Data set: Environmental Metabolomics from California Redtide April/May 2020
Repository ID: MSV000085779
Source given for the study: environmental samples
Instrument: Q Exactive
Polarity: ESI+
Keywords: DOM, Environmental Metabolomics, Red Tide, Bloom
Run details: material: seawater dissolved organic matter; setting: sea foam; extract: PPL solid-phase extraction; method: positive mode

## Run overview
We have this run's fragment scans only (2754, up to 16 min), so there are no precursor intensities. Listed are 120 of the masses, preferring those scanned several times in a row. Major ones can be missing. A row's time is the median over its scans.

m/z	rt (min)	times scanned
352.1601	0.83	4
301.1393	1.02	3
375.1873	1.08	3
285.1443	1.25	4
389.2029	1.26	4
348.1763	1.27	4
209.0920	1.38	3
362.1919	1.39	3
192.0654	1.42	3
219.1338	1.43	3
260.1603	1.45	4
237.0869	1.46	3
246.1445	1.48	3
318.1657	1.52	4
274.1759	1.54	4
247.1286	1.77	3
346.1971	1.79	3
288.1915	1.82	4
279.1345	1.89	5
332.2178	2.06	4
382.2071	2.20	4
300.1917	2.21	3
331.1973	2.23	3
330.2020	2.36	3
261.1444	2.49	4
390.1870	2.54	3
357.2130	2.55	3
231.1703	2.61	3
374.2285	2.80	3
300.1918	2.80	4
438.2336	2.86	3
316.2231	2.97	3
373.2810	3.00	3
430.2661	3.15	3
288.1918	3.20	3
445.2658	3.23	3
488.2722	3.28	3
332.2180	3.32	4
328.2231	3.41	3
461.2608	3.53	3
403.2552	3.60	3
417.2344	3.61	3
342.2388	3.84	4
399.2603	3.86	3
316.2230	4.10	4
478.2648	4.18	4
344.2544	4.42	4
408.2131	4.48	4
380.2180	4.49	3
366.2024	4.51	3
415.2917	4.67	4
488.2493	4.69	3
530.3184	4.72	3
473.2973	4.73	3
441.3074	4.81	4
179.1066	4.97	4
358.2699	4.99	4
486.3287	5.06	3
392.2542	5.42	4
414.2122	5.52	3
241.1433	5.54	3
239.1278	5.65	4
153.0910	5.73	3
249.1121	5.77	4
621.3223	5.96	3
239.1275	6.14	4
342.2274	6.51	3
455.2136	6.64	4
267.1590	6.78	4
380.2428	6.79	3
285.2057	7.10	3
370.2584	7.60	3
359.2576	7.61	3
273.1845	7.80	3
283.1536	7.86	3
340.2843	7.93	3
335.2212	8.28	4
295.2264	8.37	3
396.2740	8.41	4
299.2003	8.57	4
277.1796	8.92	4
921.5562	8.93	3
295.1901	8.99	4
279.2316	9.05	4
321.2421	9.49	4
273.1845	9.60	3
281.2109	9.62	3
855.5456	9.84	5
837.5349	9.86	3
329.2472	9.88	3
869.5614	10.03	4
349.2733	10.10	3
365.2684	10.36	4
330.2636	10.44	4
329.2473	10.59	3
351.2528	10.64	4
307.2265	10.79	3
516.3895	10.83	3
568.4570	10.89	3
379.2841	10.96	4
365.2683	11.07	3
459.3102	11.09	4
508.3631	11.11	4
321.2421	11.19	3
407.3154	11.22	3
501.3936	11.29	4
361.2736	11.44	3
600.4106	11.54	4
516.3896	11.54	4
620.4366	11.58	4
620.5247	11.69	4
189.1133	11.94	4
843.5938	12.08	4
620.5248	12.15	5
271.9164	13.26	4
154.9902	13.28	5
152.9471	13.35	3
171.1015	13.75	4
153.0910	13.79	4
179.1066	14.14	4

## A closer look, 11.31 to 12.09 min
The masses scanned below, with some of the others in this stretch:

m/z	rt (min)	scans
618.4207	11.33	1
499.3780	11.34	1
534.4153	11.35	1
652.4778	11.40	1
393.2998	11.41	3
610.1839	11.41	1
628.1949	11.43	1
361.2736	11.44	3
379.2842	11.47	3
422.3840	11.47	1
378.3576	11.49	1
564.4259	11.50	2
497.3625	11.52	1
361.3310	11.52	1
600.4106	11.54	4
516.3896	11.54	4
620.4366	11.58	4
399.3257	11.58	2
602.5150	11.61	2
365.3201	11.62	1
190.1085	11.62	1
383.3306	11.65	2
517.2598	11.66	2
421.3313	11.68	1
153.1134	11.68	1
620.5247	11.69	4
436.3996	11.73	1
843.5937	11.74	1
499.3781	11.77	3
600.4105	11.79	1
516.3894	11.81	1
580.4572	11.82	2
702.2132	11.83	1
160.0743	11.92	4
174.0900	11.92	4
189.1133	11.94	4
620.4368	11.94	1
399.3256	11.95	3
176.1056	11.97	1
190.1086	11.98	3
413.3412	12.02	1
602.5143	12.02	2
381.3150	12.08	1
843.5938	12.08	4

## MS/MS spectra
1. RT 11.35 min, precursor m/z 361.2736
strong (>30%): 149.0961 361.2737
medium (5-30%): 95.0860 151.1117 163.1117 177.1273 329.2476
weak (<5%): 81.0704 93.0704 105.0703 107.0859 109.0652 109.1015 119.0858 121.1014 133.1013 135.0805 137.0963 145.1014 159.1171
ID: Ion formula C23H37O3+; adduct and structure open. Confidence 0.99.
Peak assignments:
- 361.2737 = precursor
- 329.2476 = C22H33O2+
- 177.1273 = C12H17O+
- 163.1117 = C11H15O+
- 159.1171 = C12H15+
- 151.1117 = C10H15O+
- 149.0961 = C10H13O+
- 137.0963 = C9H13O+
- 135.0805 = C9H11O+
- 119.0858 = C9H11+
- 109.1015 = C8H13+
- 109.0652 = C7H9O+
- 107.0859 = C8H11+
- 105.0703 = C8H9+
- 95.0860 = C7H11+
- 93.0704 = C7H9+
- 81.0704 = C6H9+

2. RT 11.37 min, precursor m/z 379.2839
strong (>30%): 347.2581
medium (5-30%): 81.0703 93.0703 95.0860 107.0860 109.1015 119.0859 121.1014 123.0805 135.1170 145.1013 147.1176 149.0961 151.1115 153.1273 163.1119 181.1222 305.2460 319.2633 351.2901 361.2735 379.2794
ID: Ion formula C23H39O4+; adduct and structure open. Confidence 0.99.
Peak assignments:
- 361.2735 = C23H37O3+
- 351.2901 = C22H39O3+
- 347.2581 = C22H35O3+
- 319.2633 = C21H35O2+
- 181.1222 = C11H17O2+
- 163.1119 = C11H15O+
- 153.1273 = C10H17O+
- 151.1115 = C10H15O+
- 149.0961 = C10H13O+
- 147.1176 = C11H15+
- 135.1170 = C10H15+
- 119.0859 = C9H11+
- 109.1015 = C8H13+
- 107.0860 = C8H11+
- 95.0860 = C7H11+
- 93.0703 = C7H9+
- 81.0703 = C6H9+

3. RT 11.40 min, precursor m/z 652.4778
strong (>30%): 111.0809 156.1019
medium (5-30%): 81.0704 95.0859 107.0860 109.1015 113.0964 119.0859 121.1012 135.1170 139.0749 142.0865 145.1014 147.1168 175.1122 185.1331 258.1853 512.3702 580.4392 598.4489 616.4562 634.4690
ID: Ion formula C37H66NO8+; adduct and structure open. Confidence 0.97.
Peak assignments:
- 634.4690 = C37H64NO7+
- 616.4562 = C37H62NO6+
- 598.4489 = C37H60NO5+
- 512.3702 = C29H52O7+•
- 258.1853 = C17H24NO+
- 185.1331 = C14H17+
- 175.1122 = C12H15O+
- 156.1019 = C8H14NO2+
- 147.1168 = C11H15+
- 142.0865 = C7H12NO2+
- 139.0749 = C8H11O2+
- 135.1170 = C10H15+
- 119.0859 = C9H11+
- 113.0964 = C7H13O+
- 111.0809 = C7H11O+
- 109.1015 = C8H13+
- 107.0860 = C8H11+
- 95.0859 = C7H11+
- 81.0704 = C6H9+

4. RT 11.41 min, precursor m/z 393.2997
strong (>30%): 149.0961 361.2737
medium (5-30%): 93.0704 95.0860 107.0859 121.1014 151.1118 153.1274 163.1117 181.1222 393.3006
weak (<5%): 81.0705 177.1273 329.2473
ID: Ion formula C24H41O4+; adduct and structure open. Confidence 0.99.
Peak assignments:
- 393.3006 = precursor
- 361.2737 = C23H37O3+
- 329.2473 = C22H33O2+
- 181.1222 = C11H17O2+
- 177.1273 = C12H17O+
- 163.1117 = C11H15O+
- 153.1274 = C10H17O+
- 151.1118 = C10H15O+
- 149.0961 = C10H13O+
- 107.0859 = C8H11+
- 95.0860 = C7H11+
- 93.0704 = C7H9+
- 81.0705 = C6H9+

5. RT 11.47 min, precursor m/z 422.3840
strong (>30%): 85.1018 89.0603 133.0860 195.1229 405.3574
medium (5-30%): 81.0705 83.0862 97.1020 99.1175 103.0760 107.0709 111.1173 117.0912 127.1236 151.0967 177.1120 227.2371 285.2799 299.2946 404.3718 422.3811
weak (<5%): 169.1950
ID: Tentatively 2-[2-[2-(2-pentadecoxyethoxy)ethoxy]ethoxy]ethanol, CCCCCCCCCCCCCCCOCCOCCOCCOCCO or a related isomer (C23H48O5, [M+NH4]+). Confidence 0.52. Likely class: Organooxygen compounds.
Structure candidates for C23H48O5 [M+NH4]+, most likely first:
- 0.38 2-[2-[2-(2-pentadecoxyethoxy)ethoxy]ethoxy]ethanol, CCCCCCCCCCCCCCCOCCOCCOCCOCCO
- 0.04 1-[2-[2-[2-(2-ethoxyethoxy)ethoxy]ethoxy]ethoxy]tridecane, CCCCCCCCCCCCCOCCOCCOCCOCCOCC
- 0.03 CC(C)CCCC(C)CCCC(C)CCOCCOCCOCCOCCO
- 0.55 none of these
Peak assignments:
- 422.3811 = precursor
- 405.3574 = C23H49O5+
- 227.2371 = C15H31O+
- 195.1229 = C8H19O5+
- 169.1950 = C12H25+
- 151.0967 = C6H15O4+
- 117.0912 = C6H13O2+
- 111.1173 = C8H15+
- 107.0709 = C4H11O3+
- 103.0760 = C5H11O2+
- 99.1175 = C7H15+
- 97.1020 = C7H13+
- 85.1018 = C6H13+
- 83.0862 = C6H11+
- 81.0705 = C6H9+

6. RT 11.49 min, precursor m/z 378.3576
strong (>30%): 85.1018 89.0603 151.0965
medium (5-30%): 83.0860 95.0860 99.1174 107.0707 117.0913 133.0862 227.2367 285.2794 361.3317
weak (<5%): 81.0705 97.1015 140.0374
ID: Tentatively 2-[2-(2-pentadecoxyethoxy)ethoxy]ethanol, CCCCCCCCCCCCCCCOCCOCCOCCO or a related isomer (C21H44O4, [M+NH4]+). Confidence 0.64. Likely class: Organooxygen compounds.
Peak assignments:
- 361.3317 = C21H45O4+
- 285.2794 = C18H37O2+
- 151.0965 = C6H15O4+
- 117.0913 = C6H13O2+
- 107.0707 = C4H11O3+
- 99.1174 = C7H15+
- 97.1015 = C7H13+
- 95.0860 = C7H11+
- 85.1018 = C6H13+
- 83.0860 = C6H11+
- 81.0705 = C6H9+

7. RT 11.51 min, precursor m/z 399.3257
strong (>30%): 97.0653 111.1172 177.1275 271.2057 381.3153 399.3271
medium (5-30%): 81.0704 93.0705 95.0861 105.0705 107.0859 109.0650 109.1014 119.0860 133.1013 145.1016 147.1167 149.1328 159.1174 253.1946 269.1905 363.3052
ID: Ion formula C27H43O2+; adduct and structure open. Confidence 1.00. Likely class: Steroids and steroid derivatives.
Peak assignments:
- 399.3271 = precursor
- 381.3153 = C27H41O+
- 363.3052 = C27H39+
- 271.2057 = C19H27O+
- 269.1905 = C19H25O+
- 253.1946 = C19H25+
- 177.1275 = C12H17O+
- 159.1174 = C12H15+
- 149.1328 = C11H17+
- 147.1167 = C11H15+
- 119.0860 = C9H11+
- 111.1172 = C8H15+
- 109.1014 = C8H13+
- 109.0650 = C7H9O+
- 107.0859 = C8H11+
- 105.0705 = C8H9+
- 97.0653 = C6H9O+
- 95.0861 = C7H11+
- 93.0705 = C7H9+
- 81.0704 = C6H9+

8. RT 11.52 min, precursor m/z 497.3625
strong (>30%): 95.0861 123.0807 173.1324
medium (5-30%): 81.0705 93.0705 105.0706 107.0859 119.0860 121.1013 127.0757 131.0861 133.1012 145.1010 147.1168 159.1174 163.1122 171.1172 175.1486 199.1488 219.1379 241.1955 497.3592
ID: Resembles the [M+H-H2O]+ spectrum of enoxolone (CC1(C(=O)O)CCC2(C)CCC3(C)C(=CC(=O)C4C5(C)CCC(O)C(C)(C)C5CCC43C)C2C1, m/z 453.3363); the precursor differs by +C2H4O. That gives C32H49O4+. The link is tentative.
Peak assignments:
- 497.3592 = precursor
- 219.1379 = C14H19O2+
- 199.1488 = C15H19+
- 175.1486 = C13H19+
- 173.1324 = C13H17+
- 171.1172 = C13H15+
- 163.1122 = C11H15O+
- 159.1174 = C12H15+
- 147.1168 = C11H15+
- 119.0860 = C9H11+
- 107.0859 = C8H11+
- 105.0706 = C8H9+
- 95.0861 = C7H11+
- 93.0705 = C7H9+
- 81.0705 = C6H9+

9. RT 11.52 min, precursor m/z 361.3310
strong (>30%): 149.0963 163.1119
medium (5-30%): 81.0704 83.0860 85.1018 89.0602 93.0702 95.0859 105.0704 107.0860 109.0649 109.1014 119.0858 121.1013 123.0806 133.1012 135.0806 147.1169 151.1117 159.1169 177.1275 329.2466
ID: Comes out with scan 6, and the two masses fit one molecule, C21H44O4, as [M+NH4]+ there and [M+H]+ here. That would make the ion C21H45O4+.

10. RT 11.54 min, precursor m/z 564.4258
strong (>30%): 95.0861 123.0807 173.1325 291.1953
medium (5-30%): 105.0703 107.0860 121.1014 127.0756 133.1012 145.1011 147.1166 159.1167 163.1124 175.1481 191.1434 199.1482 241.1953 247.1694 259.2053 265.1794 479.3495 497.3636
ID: Ion formula C33H58NO6+; adduct and structure open. Confidence 0.98.
Peak assignments:
- 497.3636 = C32H49O4+
- 291.1953 = C18H27O3+
- 265.1794 = C16H25O3+
- 259.2053 = C18H27O+
- 247.1694 = C16H23O2+
- 241.1953 = C18H25+
- 199.1482 = C15H19+
- 191.1434 = C13H19O+
- 175.1481 = C13H19+
- 173.1325 = C13H17+
- 163.1124 = C11H15O+
- 159.1167 = C12H15+
- 147.1166 = C11H15+
- 127.0756 = C7H11O2+
- 107.0860 = C8H11+
- 105.0703 = C8H9+
- 95.0861 = C7H11+

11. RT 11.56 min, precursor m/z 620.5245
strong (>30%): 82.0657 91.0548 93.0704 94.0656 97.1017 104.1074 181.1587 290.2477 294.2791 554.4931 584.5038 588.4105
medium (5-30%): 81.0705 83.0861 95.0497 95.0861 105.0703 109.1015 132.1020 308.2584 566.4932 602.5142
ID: A weak lead: Cer 38:4;O4, C38H69NO5, [M+H]+. Confidence 0.54.
Peak assignments:
- 602.5142 = C38H68NO4+
- 584.5038 = C38H66NO3+
- 566.4932 = C38H64NO2+
- 554.4931 = C37H64NO2+
- 308.2584 = C19H34NO2+
- 294.2791 = C19H36NO+
- 290.2477 = C19H32NO+
- 181.1587 = C12H21O+
- 132.1020 = C6H14NO2+
- 109.1015 = C8H13+
- 105.0703 = C8H9+
- 104.1074 = C5H14NO+
- 97.1017 = C7H13+
- 95.0861 = C7H11+
- 95.0497 = C6H7O+
- 94.0656 = C6H8N+
- 93.0704 = C7H9+
- 91.0548 = C7H7+
- 83.0861 = C6H11+
- 82.0657 = C5H8N+
- 81.0705 = C6H9+

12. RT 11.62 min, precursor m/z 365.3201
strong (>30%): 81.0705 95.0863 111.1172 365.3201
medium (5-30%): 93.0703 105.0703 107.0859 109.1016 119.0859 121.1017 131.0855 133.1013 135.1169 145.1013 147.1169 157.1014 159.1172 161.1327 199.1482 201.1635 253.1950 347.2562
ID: Likely formula C27H44O2 ([M+H-2H2O]+, ion C27H41+). Confidence 0.78. Likely class: Steroids and steroid derivatives.
Peak assignments:
- 365.3201 = precursor
- 253.1950 = C19H25+
- 201.1635 = C15H21+
- 199.1482 = C15H19+
- 161.1327 = C12H17+
- 159.1172 = C12H15+
- 157.1014 = C12H13+
- 147.1169 = C11H15+
- 135.1169 = C10H15+
- 119.0859 = C9H11+
- 111.1172 = C8H15+
- 109.1016 = C8H13+
- 107.0859 = C8H11+
- 105.0703 = C8H9+
- 95.0863 = C7H11+
- 93.0703 = C7H9+
- 81.0705 = C6H9+

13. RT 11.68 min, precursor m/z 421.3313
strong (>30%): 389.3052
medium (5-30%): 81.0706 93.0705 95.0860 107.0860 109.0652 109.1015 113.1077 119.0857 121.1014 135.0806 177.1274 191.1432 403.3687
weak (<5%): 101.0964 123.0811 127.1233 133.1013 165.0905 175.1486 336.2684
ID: Likely formula C26H44O4 ([M+H]+, ion C26H45O4+). Confidence 0.71.
Peak assignments:
- 389.3052 = C25H41O3+
- 191.1432 = C13H19O+
- 177.1274 = C12H17O+
- 175.1486 = C13H19+
- 165.0905 = C10H13O2+
- 135.0806 = C9H11O+
- 119.0857 = C9H11+
- 109.1015 = C8H13+
- 109.0652 = C7H9O+
- 107.0860 = C8H11+
- 101.0964 = C6H13O+
- 95.0860 = C7H11+
- 93.0705 = C7H9+
- 81.0706 = C6H9+

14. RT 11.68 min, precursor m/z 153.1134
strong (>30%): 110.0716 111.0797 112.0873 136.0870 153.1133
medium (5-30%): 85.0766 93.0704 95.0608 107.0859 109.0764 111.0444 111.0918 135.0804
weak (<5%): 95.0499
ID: Ion formula C7H13N4+; adduct and structure open. Confidence 1.00.
Peak assignments:
- 153.1133 = precursor
- 136.0870 = C7H10N3+
- 112.0873 = C5H10N3+
- 111.0918 = C6H11N2+
- 110.0716 = C5H8N3+
- 109.0764 = C6H9N2+
- 95.0608 = C5H7N2+
- 85.0766 = C4H9N2+

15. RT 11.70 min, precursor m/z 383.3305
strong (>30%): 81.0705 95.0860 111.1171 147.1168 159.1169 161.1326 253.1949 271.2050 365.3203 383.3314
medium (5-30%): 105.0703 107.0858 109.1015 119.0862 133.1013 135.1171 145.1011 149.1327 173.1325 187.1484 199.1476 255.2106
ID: Elutes with scan 12, and together they fit one molecule, C27H44O2, as [M+H-2H2O]+ there and [M+H-H2O]+ here. So this ion is probably C27H43O+.
Structure candidates, most likely first:
- 0.10 7-dehydrodesmosterol, CC(C)=CCCC(C)C1CCC2C3=CC=C4CC(O)CCC4(C)C3CCC21C as [M+H]+
- 0.06 7alpha,25-dihydroxycholesterol, CC(CCCC(C)(C)O)C1CCC2C3C(O)C=C4CC(O)CCC4(C)C3CCC12C as [M+H-2H2O]+
- 0.84 none of these
Peak assignments:
- 383.3314 = precursor
- 365.3203 = C27H41+
- 255.2106 = C19H27+
- 253.1949 = C19H25+
- 199.1476 = C15H19+
- 187.1484 = C14H19+
- 173.1325 = C13H17+
- 161.1326 = C12H17+
- 159.1169 = C12H15+
- 149.1327 = C11H17+
- 147.1168 = C11H15+
- 135.1171 = C10H15+
- 119.0862 = C9H11+
- 111.1171 = C8H15+
- 109.1015 = C8H13+
- 107.0858 = C8H11+
- 105.0703 = C8H9+
- 95.0860 = C7H11+
- 81.0705 = C6H9+

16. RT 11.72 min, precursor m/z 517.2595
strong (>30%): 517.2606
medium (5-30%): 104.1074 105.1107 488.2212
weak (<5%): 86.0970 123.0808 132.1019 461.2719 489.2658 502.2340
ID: Tentative formulas, best first: C20H41N2O13+, score 0.55; C33H33N4O2+, score 0.20. The first would be C20H40N2O13 as [M+H]+. Under C20H41N2O13+: fragment formulas: 489.2658 C19H41N2O12+, 461.2719 C18H41N2O11+, 132.1019 C6H14NO2+, 104.1074 C5H14NO+, 86.0970 C5H12N+. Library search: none.

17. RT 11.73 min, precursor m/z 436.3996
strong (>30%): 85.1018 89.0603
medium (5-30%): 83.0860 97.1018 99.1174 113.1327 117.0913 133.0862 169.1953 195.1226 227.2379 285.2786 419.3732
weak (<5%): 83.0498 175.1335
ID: Likely formula C24H50O5 ([M+NH4]+, ion C24H54NO5+). Confidence 0.97.
Structure candidates for C24H50O5 [M+NH4]+, most likely first:
- 0.43 2-[2-[2-(2-hexadecoxyethoxy)ethoxy]ethoxy]ethanol, CCCCCCCCCCCCCCCCOCCOCCOCCOCCO
- 0.08 CCCCCCCCCCCCOCC(C)OCC(C)OCC(C)OCC(C)O
- 0.03 CCCCCCCCCCCCCCCOCC(C)OCCOCCOCCO (in silico)
- 0.46 none of these
Peak assignments:
- 419.3732 = C24H51O5+
- 227.2379 = C15H31O+
- 195.1226 = C8H19O5+
- 175.1335 = C9H19O3+
- 169.1953 = C12H25+
- 117.0913 = C6H13O2+
- 113.1327 = C8H17+
- 99.1174 = C7H15+
- 97.1018 = C7H13+
- 85.1018 = C6H13+
- 83.0860 = C6H11+
- 83.0498 = C5H7O+

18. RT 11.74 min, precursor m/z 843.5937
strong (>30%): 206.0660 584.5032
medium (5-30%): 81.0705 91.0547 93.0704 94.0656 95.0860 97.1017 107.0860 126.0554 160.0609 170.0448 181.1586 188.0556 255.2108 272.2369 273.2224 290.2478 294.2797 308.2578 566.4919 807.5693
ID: Low-mass fragments fit 170.0448 C7H8NO4+, 160.0609 C6H10NO4+, 126.0554 C6H8NO2+, 107.0860 C8H11+, 97.1017 C7H13+, 95.0860 C7H11+, 94.0656 C6H8N+, 93.0704 C7H9+, 91.0547 C7H7+. No confident formula. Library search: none.

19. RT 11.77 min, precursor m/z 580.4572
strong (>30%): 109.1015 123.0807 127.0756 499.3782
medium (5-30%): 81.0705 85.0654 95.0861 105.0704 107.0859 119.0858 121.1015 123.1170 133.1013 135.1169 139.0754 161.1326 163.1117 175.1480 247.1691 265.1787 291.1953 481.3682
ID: Tentative formulas, best first: C34H62NO6+, score 0.89. The first would be C34H58O6 as [M+NH4]+. Under C34H62NO6+: assigned ions: 499.3782 C32H51O4+, 481.3682 C32H49O3+, 291.1953 C18H27O3+, 247.1691 C16H23O2+, 175.1480 C13H19+, 163.1117 C11H15O+, 161.1326 C12H17+, 139.0754 C8H11O2+, 135.1169 C10H15+, 127.0756 C7H11O2+, 123.1170 C9H15+, 119.0858 C9H11+, 109.1015 C8H13+, 107.0859 C8H11+, 105.0704 C8H9+, 95.0861 C7H11+, 85.0654 C5H9O+, 81.0705 C6H9+. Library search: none.

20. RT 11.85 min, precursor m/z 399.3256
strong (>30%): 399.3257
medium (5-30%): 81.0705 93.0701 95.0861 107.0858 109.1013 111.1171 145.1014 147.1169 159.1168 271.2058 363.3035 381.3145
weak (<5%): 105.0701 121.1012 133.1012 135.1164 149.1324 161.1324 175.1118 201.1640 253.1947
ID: Ion formula C27H43O2+; adduct and structure open. Confidence 1.00. Likely class: Steroids and steroid derivatives.
Peak assignments:
- 399.3257 = precursor
- 381.3145 = C27H41O+
- 271.2058 = C19H27O+
- 253.1947 = C19H25+
- 201.1640 = C15H21+
- 175.1118 = C12H15O+
- 161.1324 = C12H17+
- 159.1168 = C12H15+
- 149.1324 = C11H17+
- 147.1169 = C11H15+
- 135.1164 = C10H15+
- 111.1171 = C8H15+
- 109.1013 = C8H13+
- 107.0858 = C8H11+
- 105.0701 = C8H9+
- 95.0861 = C7H11+
- 93.0701 = C7H9+
- 81.0705 = C6H9+

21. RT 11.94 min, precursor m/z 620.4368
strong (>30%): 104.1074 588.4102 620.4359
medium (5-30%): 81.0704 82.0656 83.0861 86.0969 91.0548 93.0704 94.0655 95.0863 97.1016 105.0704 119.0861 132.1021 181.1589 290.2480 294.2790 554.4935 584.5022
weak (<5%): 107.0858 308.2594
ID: Ion formula probably C32H62NO10+. The call may need more than this one scan. Confidence 0.61.
Peak assignments:
- 620.4359 = precursor
- 588.4102 = C31H58NO9+
- 308.2594 = C19H34NO2+
- 294.2790 = C19H36NO+
- 290.2480 = C19H32NO+
- 181.1589 = C12H21O+
- 119.0861 = C9H11+
- 107.0858 = C8H11+
- 105.0704 = C8H9+
- 97.1016 = C7H13+
- 95.0863 = C7H11+
- 93.0704 = C7H9+
- 91.0548 = C7H7+
- 83.0861 = C6H11+
- 81.0704 = C6H9+

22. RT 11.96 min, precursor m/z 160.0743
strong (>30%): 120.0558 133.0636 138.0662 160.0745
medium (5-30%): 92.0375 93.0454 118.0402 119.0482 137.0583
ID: Precursor loses HCN to 133.0636. Low-mass fragments fit 120.0558 C6H6N3+, 118.0402 C6H4N3+. No confident formula. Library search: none.

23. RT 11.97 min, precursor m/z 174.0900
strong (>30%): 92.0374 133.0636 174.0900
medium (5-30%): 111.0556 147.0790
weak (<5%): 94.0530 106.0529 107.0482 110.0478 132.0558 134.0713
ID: Precursor loses HCN to 147.0790. Low-mass fragments fit 134.0713 C7H8N3+, 132.0558 C7H6N3+. No confident formula. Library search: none.

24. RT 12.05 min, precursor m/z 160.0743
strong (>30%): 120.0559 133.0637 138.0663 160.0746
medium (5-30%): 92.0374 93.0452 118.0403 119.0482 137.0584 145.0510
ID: Precursor loses HCN to 133.0637. Low-mass fragments fit 145.0510 C7H5N4+, 120.0559 C6H6N3+, 118.0403 C6H4N3+, 93.0452 C5H5N2+. No confident formula. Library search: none.

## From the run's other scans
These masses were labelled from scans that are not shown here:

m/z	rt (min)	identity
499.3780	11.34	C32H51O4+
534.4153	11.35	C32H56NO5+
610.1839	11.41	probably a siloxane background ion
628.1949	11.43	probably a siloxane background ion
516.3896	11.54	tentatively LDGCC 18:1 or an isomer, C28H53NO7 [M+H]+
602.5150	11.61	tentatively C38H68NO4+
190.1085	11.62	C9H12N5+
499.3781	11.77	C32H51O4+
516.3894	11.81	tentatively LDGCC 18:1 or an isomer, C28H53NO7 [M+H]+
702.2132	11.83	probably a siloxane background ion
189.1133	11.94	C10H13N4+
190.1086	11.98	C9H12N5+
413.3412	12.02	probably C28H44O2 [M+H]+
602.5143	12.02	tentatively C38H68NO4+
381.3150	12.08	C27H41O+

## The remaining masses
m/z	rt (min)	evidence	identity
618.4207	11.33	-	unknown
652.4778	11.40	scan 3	C37H66NO8+
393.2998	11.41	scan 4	C24H41O4+
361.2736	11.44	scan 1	C23H37O3+
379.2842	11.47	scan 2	C23H39O4+
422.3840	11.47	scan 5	tentatively 2-[2-[2-(2-pentadecoxyethoxy)ethoxy]ethoxy]ethanol or an isomer, C23H48O5 [M+NH4]+, usually a lab contaminant
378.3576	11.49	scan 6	tentatively 2-[2-(2-pentadecoxyethoxy)ethoxy]ethanol or an isomer, C21H44O4 [M+NH4]+, usually a lab contaminant
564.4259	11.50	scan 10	C33H58NO6+
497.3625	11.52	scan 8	C32H49O4+
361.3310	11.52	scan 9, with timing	probably [M+H]+ of the molecule that gives 378.3576 (tentatively 2-[2-(2-pentadecoxyethoxy)ethoxy]ethanol or an isomer), usually a lab contaminant
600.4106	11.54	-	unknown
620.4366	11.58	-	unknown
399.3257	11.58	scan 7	C27H43O2+
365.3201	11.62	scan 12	probably C27H44O2 [M+H-2H2O]+
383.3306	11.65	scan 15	C27H43O+
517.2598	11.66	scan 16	unknown
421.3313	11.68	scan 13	probably C26H44O4 [M+H]+
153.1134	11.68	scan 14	C7H13N4+
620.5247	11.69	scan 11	tentatively Cer 38:4;O4, C38H69NO5 [M+H]+
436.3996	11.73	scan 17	probably C24H50O5 [M+NH4]+
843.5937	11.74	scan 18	unknown
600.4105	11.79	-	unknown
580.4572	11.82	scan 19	unknown
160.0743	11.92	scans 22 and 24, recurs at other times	unknown (perhaps background, or a peak's tail)
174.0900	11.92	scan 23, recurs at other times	unknown (perhaps background, or a peak's tail)
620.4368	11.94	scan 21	tentatively C32H62NO10+
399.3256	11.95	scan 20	C27H43O2+
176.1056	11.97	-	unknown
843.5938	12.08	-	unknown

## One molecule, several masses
- At 11.49 min, 2 masses probably come from one molecule, tentatively 2-[2-(2-pentadecoxyethoxy)ethoxy]ethanol or an isomer (C21H44O4), usually a lab contaminant: 378.3576 [M+NH4]+ and 361.3310 [M+H]+.